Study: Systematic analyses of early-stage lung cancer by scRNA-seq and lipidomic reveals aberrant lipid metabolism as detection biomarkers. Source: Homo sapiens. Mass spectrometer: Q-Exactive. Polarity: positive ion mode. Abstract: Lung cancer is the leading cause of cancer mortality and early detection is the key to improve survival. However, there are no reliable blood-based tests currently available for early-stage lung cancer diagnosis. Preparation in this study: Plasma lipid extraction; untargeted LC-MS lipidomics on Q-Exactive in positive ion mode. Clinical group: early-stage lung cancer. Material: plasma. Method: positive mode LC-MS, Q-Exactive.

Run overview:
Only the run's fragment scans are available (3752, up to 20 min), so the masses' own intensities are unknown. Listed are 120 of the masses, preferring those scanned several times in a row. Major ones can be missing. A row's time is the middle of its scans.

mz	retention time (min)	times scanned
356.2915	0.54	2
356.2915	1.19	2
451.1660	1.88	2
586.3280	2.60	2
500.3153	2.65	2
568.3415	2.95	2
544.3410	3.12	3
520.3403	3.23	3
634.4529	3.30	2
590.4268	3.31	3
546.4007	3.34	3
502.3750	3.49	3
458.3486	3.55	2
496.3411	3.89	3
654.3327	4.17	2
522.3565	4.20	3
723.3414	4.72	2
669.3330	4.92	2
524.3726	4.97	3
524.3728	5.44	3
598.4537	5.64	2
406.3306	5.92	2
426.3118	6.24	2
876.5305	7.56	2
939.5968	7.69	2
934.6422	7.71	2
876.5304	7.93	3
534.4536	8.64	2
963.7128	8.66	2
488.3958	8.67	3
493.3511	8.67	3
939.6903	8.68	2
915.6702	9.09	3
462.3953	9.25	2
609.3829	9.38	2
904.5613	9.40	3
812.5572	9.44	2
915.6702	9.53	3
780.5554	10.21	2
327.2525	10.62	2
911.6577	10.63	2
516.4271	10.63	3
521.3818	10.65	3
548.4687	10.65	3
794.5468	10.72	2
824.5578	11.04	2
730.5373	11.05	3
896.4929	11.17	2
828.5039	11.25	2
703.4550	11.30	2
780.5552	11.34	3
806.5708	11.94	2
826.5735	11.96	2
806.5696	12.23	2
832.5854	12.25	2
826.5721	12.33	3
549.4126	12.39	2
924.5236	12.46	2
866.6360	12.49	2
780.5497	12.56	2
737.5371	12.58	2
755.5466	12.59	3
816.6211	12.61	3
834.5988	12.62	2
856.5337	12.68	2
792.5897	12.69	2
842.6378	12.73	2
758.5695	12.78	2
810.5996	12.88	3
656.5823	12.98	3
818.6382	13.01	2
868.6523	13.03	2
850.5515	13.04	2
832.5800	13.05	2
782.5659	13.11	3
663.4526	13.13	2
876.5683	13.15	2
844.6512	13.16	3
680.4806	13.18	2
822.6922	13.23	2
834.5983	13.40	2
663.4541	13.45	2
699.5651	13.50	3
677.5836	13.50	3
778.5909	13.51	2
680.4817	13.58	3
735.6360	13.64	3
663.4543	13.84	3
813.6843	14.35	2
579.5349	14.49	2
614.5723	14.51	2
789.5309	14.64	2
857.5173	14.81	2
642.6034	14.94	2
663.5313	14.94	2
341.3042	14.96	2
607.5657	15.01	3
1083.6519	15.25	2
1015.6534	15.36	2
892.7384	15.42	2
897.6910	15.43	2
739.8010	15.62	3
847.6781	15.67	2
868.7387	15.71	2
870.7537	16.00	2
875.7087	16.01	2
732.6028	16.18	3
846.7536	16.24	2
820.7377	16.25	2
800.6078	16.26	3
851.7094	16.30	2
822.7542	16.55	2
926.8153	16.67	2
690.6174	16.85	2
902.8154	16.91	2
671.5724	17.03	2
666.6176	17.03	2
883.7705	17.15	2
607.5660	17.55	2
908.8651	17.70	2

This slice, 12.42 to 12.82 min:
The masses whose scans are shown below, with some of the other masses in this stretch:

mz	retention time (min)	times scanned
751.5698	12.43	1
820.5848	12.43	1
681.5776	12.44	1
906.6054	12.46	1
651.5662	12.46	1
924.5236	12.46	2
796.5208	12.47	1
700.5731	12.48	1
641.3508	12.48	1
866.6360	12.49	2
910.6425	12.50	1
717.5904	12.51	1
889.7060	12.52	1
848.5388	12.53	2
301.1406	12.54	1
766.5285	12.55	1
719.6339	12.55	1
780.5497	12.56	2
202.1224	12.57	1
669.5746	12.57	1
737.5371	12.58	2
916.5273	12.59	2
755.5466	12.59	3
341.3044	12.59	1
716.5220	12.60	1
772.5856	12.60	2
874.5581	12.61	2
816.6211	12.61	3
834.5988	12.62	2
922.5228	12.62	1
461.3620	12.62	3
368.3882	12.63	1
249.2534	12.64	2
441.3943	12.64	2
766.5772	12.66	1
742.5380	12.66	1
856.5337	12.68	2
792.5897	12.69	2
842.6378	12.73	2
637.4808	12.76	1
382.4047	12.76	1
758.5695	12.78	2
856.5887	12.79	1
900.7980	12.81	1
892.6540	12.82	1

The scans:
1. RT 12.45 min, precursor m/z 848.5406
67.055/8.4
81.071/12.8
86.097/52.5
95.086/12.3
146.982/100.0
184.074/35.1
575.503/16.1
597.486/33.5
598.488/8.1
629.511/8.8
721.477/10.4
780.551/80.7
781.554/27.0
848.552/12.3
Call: Tentative composition C45H80NNaO10P+. This ion alone may not settle the call.
Peak assignments: 67.055 C5H7+; 81.071 C6H9+; 86.097 C5H12N+; 95.086 C7H11+; 146.982 C2H5NaO4P+; 848.552 C45H80NNaO10P+ precursor

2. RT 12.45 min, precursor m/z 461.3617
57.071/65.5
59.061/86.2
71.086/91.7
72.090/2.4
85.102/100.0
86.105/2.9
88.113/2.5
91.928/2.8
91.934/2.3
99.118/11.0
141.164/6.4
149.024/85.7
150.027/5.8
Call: Ion formula C29H49O4+; adduct and structure open. Class: Benzene and substituted derivatives. May be an in-source fragment.
Peak assignments: 57.071 C4H9+; 71.086 C5H11+; 85.102 C6H13+; 99.118 C7H15+; 141.164 C10H21+; 149.024 C8H5O3+

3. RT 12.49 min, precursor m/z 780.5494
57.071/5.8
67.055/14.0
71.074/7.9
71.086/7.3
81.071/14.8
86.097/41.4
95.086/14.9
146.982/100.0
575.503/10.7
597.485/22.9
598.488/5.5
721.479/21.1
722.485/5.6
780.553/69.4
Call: Ion formula C42H80NNaO8P+; adduct and structure open. Class: Glycerophospholipids.
Peak assignments: 57.071 C4H9+; 67.055 C5H7+; 71.086 C5H11+; 81.071 C6H9+; 86.097 C5H12N+; 95.086 C7H11+; 146.982 C2H5NaO4P+; 721.479 C39H71NaO8P+ loss of C3H9N; 780.553 C42H80NNaO8P+ precursor

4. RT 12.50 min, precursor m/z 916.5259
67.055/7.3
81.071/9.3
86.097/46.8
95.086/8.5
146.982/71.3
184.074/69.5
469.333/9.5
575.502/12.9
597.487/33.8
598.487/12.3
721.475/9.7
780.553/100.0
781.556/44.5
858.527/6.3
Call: By mass alone: 95.086 C7H11+, 86.097 C5H12N+, 81.071 C6H9+, 67.055 C5H7+.

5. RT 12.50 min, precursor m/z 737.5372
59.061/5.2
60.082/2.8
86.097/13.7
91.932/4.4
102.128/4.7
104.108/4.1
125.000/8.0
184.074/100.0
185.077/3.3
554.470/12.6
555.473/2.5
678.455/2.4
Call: By mass alone: 86.097 C5H12N+, 59.061 C2H7N2+.

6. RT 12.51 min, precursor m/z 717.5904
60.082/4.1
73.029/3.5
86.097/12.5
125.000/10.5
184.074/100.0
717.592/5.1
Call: Level 3: SM 35:1;O2 | C40H81N2O6P | [M+H]+.
Peak assignments: 60.082 C3H10N+; 86.097 C5H12N+; 184.074 C5H15NO4P+; 717.592 C40H82N2O6P+ precursor

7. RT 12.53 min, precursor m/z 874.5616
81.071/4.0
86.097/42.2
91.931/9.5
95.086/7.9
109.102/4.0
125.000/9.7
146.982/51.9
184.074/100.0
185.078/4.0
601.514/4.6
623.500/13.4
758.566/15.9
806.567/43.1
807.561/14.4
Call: By mass alone: 95.086 C7H11+, 86.097 C5H12N+.

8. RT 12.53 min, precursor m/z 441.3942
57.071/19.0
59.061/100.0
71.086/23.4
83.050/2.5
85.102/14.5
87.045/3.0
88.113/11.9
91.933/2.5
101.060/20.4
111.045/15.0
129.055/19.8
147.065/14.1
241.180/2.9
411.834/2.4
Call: C27H53O4+; most likely C27H52O4 as [M+H]+. No structure assigned. Class: Fatty Acyls.
Peak assignments: 57.071 C4H9+; 71.086 C5H11+; 85.102 C6H13+; 101.060 C5H9O2+; 111.045 C6H7O2+; 129.055 C6H9O3+; 147.065 C6H11O4+
Candidates for C27H52O4 [M+H]+, with the chance of each: CCCCCCCCCCCCCOC(=O)CCCCC(=O)OCCCCCCCC (in silico) 0.14; other 0.86

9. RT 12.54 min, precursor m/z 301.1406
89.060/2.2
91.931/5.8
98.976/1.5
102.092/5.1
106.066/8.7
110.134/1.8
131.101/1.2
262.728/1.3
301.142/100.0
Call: By mass alone: 106.066 C7H8N+, 89.060 C4H9O2+. Often a marker: 89.060 (polyethylene glycol unit); isomers are possible.

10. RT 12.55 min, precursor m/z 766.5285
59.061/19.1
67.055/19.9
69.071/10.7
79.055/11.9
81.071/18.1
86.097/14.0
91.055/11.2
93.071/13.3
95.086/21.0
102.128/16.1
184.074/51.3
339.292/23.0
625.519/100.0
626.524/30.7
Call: By mass alone: 102.128 C6H16N+, 95.086 C7H11+, 93.071 C7H9+, 91.055 C7H7+, 86.097 C5H12N+, 81.071 C6H9+, 79.055 C6H7+, 69.071 C5H9+, 67.055 C5H7+, 59.061 C2H7N2+.

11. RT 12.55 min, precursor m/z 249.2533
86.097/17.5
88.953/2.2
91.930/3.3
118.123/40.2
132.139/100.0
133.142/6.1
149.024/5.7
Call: By mass alone: 132.139 C7H18NO+, 118.123 C6H16NO+.

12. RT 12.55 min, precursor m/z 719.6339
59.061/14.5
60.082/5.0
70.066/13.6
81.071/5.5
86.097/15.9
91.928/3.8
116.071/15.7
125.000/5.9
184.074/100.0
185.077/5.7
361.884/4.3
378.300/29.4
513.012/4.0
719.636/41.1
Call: By mass alone: 116.071 C5H10NO2+, 86.097 C5H12N+, 81.071 C6H9+, 70.066 C4H8N+, 60.082 C3H10N+, 59.061 C2H7N2+.

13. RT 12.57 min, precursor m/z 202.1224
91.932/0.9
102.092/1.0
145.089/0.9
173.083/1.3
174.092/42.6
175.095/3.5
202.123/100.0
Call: Tentatively 6-ethoxy-2,4-dimethylquinoline, CCOc1ccc2nc(C)cc(C)c2c1 (C13H15NO, [M+H]+).
Peak assignments: 174.092 C11H12NO+ loss of C2H4; 202.123 C13H16NO+ precursor
Candidates for C13H15NO [M+H]+, with the chance of each: 6-ethoxy-2,4-dimethylquinoline, CCOc1ccc2nc(C)cc(C)c2c1 0.66; other 0.34

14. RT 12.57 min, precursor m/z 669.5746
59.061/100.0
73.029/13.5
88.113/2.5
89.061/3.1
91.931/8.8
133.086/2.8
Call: Tentative composition C39H77N2O6+. This ion alone may not settle the call.
Peak assignments: 59.061 C2H7N2+; 73.029 C3H5O2+

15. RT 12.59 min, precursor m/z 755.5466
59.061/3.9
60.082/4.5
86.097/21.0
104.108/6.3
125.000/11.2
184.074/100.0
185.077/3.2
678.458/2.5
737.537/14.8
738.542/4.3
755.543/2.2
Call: Elutes with scan 6, and together they fit one molecule, C40H81N2O6P, as [M+H]+ there and [M+K]+ here. That would make the ion C40H81KN2O6P+.
Peak assignments: 60.082 C3H10N+; 86.097 C5H12N+; 104.108 C5H14NO+; 737.537 C40H79KN2O5P+ loss of H2O; 755.543 C40H81KN2O6P+ precursor

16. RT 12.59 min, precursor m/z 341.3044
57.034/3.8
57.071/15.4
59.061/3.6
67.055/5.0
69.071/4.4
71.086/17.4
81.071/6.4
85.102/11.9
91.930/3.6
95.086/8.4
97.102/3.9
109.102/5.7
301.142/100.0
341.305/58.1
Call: Ion formula C21H41O3+; adduct and structure open.

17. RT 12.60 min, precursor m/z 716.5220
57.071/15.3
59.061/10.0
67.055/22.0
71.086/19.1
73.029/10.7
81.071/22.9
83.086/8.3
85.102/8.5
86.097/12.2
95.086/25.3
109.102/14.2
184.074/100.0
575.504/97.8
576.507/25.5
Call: Ion formula C39H75NO8P+; adduct and structure open. Class: Glycerophospholipids.
Peak assignments: 57.071 C4H9+; 67.055 C5H7+; 71.086 C5H11+; 73.029 C3H5O2+; 81.071 C6H9+; 83.086 C6H11+; 85.102 C6H13+; 86.097 C5H12N+; 95.086 C7H11+; 109.102 C8H13+; 184.074 C5H15NO4P+; 575.504 C37H67O4+ loss of C2H8NO4P

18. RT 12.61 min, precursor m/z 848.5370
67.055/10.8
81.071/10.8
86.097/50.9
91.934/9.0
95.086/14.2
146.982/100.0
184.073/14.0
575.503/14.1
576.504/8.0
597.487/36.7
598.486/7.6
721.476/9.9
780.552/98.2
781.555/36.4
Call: Tentative composition C45H80NNaO10P+. This ion alone may not settle the call.
Peak assignments: 67.055 C5H7+; 81.071 C6H9+; 86.097 C5H12N+; 95.086 C7H11+; 146.982 C2H5NaO4P+

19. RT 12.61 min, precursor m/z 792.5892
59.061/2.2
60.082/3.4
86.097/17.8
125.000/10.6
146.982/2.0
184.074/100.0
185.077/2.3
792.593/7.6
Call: Likely the lipid PC O-38:6 (C46H82NO7P, [M+H]+).
Peak assignments: 86.097 C5H12N+; 125.000 C2H6O4P+; 184.074 C5H15NO4P+; 792.593 C46H83NO7P+ precursor

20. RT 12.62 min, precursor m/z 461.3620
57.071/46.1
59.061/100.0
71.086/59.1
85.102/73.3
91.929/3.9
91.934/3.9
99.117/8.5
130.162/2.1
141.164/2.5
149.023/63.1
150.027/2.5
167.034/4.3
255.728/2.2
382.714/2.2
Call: Ion formula C29H49O4+; adduct and structure open. Class: Benzene and substituted derivatives.
Peak assignments: 57.071 C4H9+; 71.086 C5H11+; 85.102 C6H13+; 99.117 C7H15+; 149.023 C8H5O3+; 167.034 C8H7O4+

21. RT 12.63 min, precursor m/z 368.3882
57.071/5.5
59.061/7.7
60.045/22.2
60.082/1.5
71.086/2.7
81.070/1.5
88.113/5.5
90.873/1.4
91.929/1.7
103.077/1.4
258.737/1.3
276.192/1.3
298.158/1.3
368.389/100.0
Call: C24H50NO+; most likely C24H49NO as [M+H]+. No structure assigned.
Peak assignments: 57.071 C4H9+; 60.045 C2H6NO+; 60.082 C3H10N+; 71.086 C5H11+; 81.070 C6H9+; 88.113 C5H14N+; 368.389 C24H50NO+ precursor
Candidates for C24H49NO [M+H]+, with the chance of each: N-docosylacetamide, CCCCCCCCCCCCCCCCCCCCCCNC(C)=O 0.50; other 0.50

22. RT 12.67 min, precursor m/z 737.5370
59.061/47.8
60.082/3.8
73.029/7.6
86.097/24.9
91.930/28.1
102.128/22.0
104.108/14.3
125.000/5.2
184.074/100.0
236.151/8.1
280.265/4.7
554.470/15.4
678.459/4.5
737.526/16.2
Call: By mass alone: 104.108 C5H14NO+, 102.128 C6H16N+, 86.097 C5H12N+, 73.029 C3H5O2+, 59.061 C2H7N2+.

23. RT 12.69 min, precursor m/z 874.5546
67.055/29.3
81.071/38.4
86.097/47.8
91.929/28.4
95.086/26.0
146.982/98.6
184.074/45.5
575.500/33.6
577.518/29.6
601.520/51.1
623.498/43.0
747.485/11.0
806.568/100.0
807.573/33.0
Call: By mass alone: 95.086 C7H11+, 86.097 C5H12N+, 81.071 C6H9+, 67.055 C5H7+.

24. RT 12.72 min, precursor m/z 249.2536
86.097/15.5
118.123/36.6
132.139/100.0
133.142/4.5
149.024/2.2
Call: By mass alone: 132.139 C7H18NO+, 118.123 C6H16NO+.

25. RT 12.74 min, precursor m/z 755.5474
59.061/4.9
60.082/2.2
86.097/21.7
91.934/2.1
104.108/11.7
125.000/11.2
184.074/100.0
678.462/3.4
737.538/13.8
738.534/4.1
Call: This mass peaks at the same time as that of scan 6, and together they fit one molecule, C40H81N2O6P, as [M+H]+ there and [M+K]+ here. From this scan alone: Mass differences fit H2O to 737.538. By mass alone: 104.108 C5H14NO+, 86.097 C5H12N+. Candidate ion formulas, none certain: C50H72N2NaO2+ 0.09.

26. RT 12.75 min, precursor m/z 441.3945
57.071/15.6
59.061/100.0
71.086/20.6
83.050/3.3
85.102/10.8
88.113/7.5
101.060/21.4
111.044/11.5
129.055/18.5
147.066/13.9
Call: C27H53O4+; most likely C27H52O4 as [M+H]+. No structure assigned. Class: Fatty Acyls.
Peak assignments: 57.071 C4H9+; 71.086 C5H11+; 85.102 C6H13+; 101.060 C5H9O2+; 111.044 C6H7O2+; 129.055 C6H9O3+; 147.066 C6H11O4+
Candidates for C27H52O4 [M+H]+, with the chance of each: CCCCCCCCCCCCCOC(=O)CCCCC(=O)OCCCCCCCC (in silico) 0.14; other 0.86

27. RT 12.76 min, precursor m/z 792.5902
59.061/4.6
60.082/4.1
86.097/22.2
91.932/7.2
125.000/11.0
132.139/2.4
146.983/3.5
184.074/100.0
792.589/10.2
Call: Likely the lipid PC O-38:6 (C46H82NO7P, [M+H]+).
Peak assignments: 60.082 C3H10N+; 86.097 C5H12N+; 125.000 C2H6O4P+; 184.074 C5H15NO4P+; 792.589 C46H83NO7P+ precursor

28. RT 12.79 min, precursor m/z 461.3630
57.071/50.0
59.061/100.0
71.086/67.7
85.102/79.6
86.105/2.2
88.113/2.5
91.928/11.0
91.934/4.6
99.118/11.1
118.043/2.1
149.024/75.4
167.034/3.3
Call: Ion formula C29H49O4+; adduct and structure open. Class: Benzene and substituted derivatives.
Peak assignments: 57.071 C4H9+; 71.086 C5H11+; 85.102 C6H13+; 99.118 C7H15+; 149.024 C8H5O3+

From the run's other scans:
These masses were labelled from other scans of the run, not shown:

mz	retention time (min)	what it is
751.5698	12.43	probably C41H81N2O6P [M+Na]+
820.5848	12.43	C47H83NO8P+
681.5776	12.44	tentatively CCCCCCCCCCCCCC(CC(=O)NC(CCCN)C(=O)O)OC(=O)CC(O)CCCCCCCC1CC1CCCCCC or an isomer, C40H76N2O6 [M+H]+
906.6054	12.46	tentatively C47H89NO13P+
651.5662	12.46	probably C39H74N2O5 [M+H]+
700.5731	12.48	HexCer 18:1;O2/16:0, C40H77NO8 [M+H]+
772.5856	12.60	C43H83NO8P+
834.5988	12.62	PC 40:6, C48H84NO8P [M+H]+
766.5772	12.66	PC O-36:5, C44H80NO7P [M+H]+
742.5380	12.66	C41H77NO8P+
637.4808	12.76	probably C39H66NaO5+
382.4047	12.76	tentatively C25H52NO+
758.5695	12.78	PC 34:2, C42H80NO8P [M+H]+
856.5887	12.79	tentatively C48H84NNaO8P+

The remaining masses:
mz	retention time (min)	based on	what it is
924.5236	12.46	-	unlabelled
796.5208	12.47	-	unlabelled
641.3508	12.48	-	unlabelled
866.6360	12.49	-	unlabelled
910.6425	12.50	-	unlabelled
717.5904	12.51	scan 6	SM 35:1;O2, C40H81N2O6P [M+H]+
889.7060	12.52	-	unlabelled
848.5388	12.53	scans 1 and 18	tentatively C45H80NNaO10P+
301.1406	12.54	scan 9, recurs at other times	unlabelled (perhaps background, or a peak's tail)
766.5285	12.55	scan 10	unlabelled
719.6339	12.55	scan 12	unlabelled
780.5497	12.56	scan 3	C42H80NNaO8P+
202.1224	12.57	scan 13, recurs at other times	tentatively 6-ethoxy-2,4-dimethylquinoline, C13H15NO [M+H]+ (perhaps background, or a peak's tail)
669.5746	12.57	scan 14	tentatively C39H77N2O6+
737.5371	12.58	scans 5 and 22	unlabelled
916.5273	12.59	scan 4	unlabelled
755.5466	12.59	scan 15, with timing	probably [M+K]+ of the molecule that gives 717.5904 (SM 35:1;O2)
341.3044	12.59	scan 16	probably C21H41O3+
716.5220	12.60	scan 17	C39H75NO8P+
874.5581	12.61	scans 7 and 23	unlabelled
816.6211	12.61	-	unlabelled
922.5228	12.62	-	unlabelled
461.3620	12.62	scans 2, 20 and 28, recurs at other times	C29H49O4+ (perhaps background, or a peak's tail)
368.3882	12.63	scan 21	probably C24H49NO [M+H]+
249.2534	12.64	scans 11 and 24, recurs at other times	unlabelled (perhaps background, or a peak's tail)
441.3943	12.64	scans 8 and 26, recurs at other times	probably C27H52O4 [M+H]+ (perhaps background, or a peak's tail)
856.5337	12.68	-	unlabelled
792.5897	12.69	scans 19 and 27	likely PC O-38:6, C46H82NO7P [M+H]+
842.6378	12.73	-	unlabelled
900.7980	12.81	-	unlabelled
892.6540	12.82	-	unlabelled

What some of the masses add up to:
- At 12.51 min, 2 masses probably come from one molecule, SM 35:1;O2 (C40H81N2O6P): 717.5904 [M+H]+ and 755.5466 [M+K]+.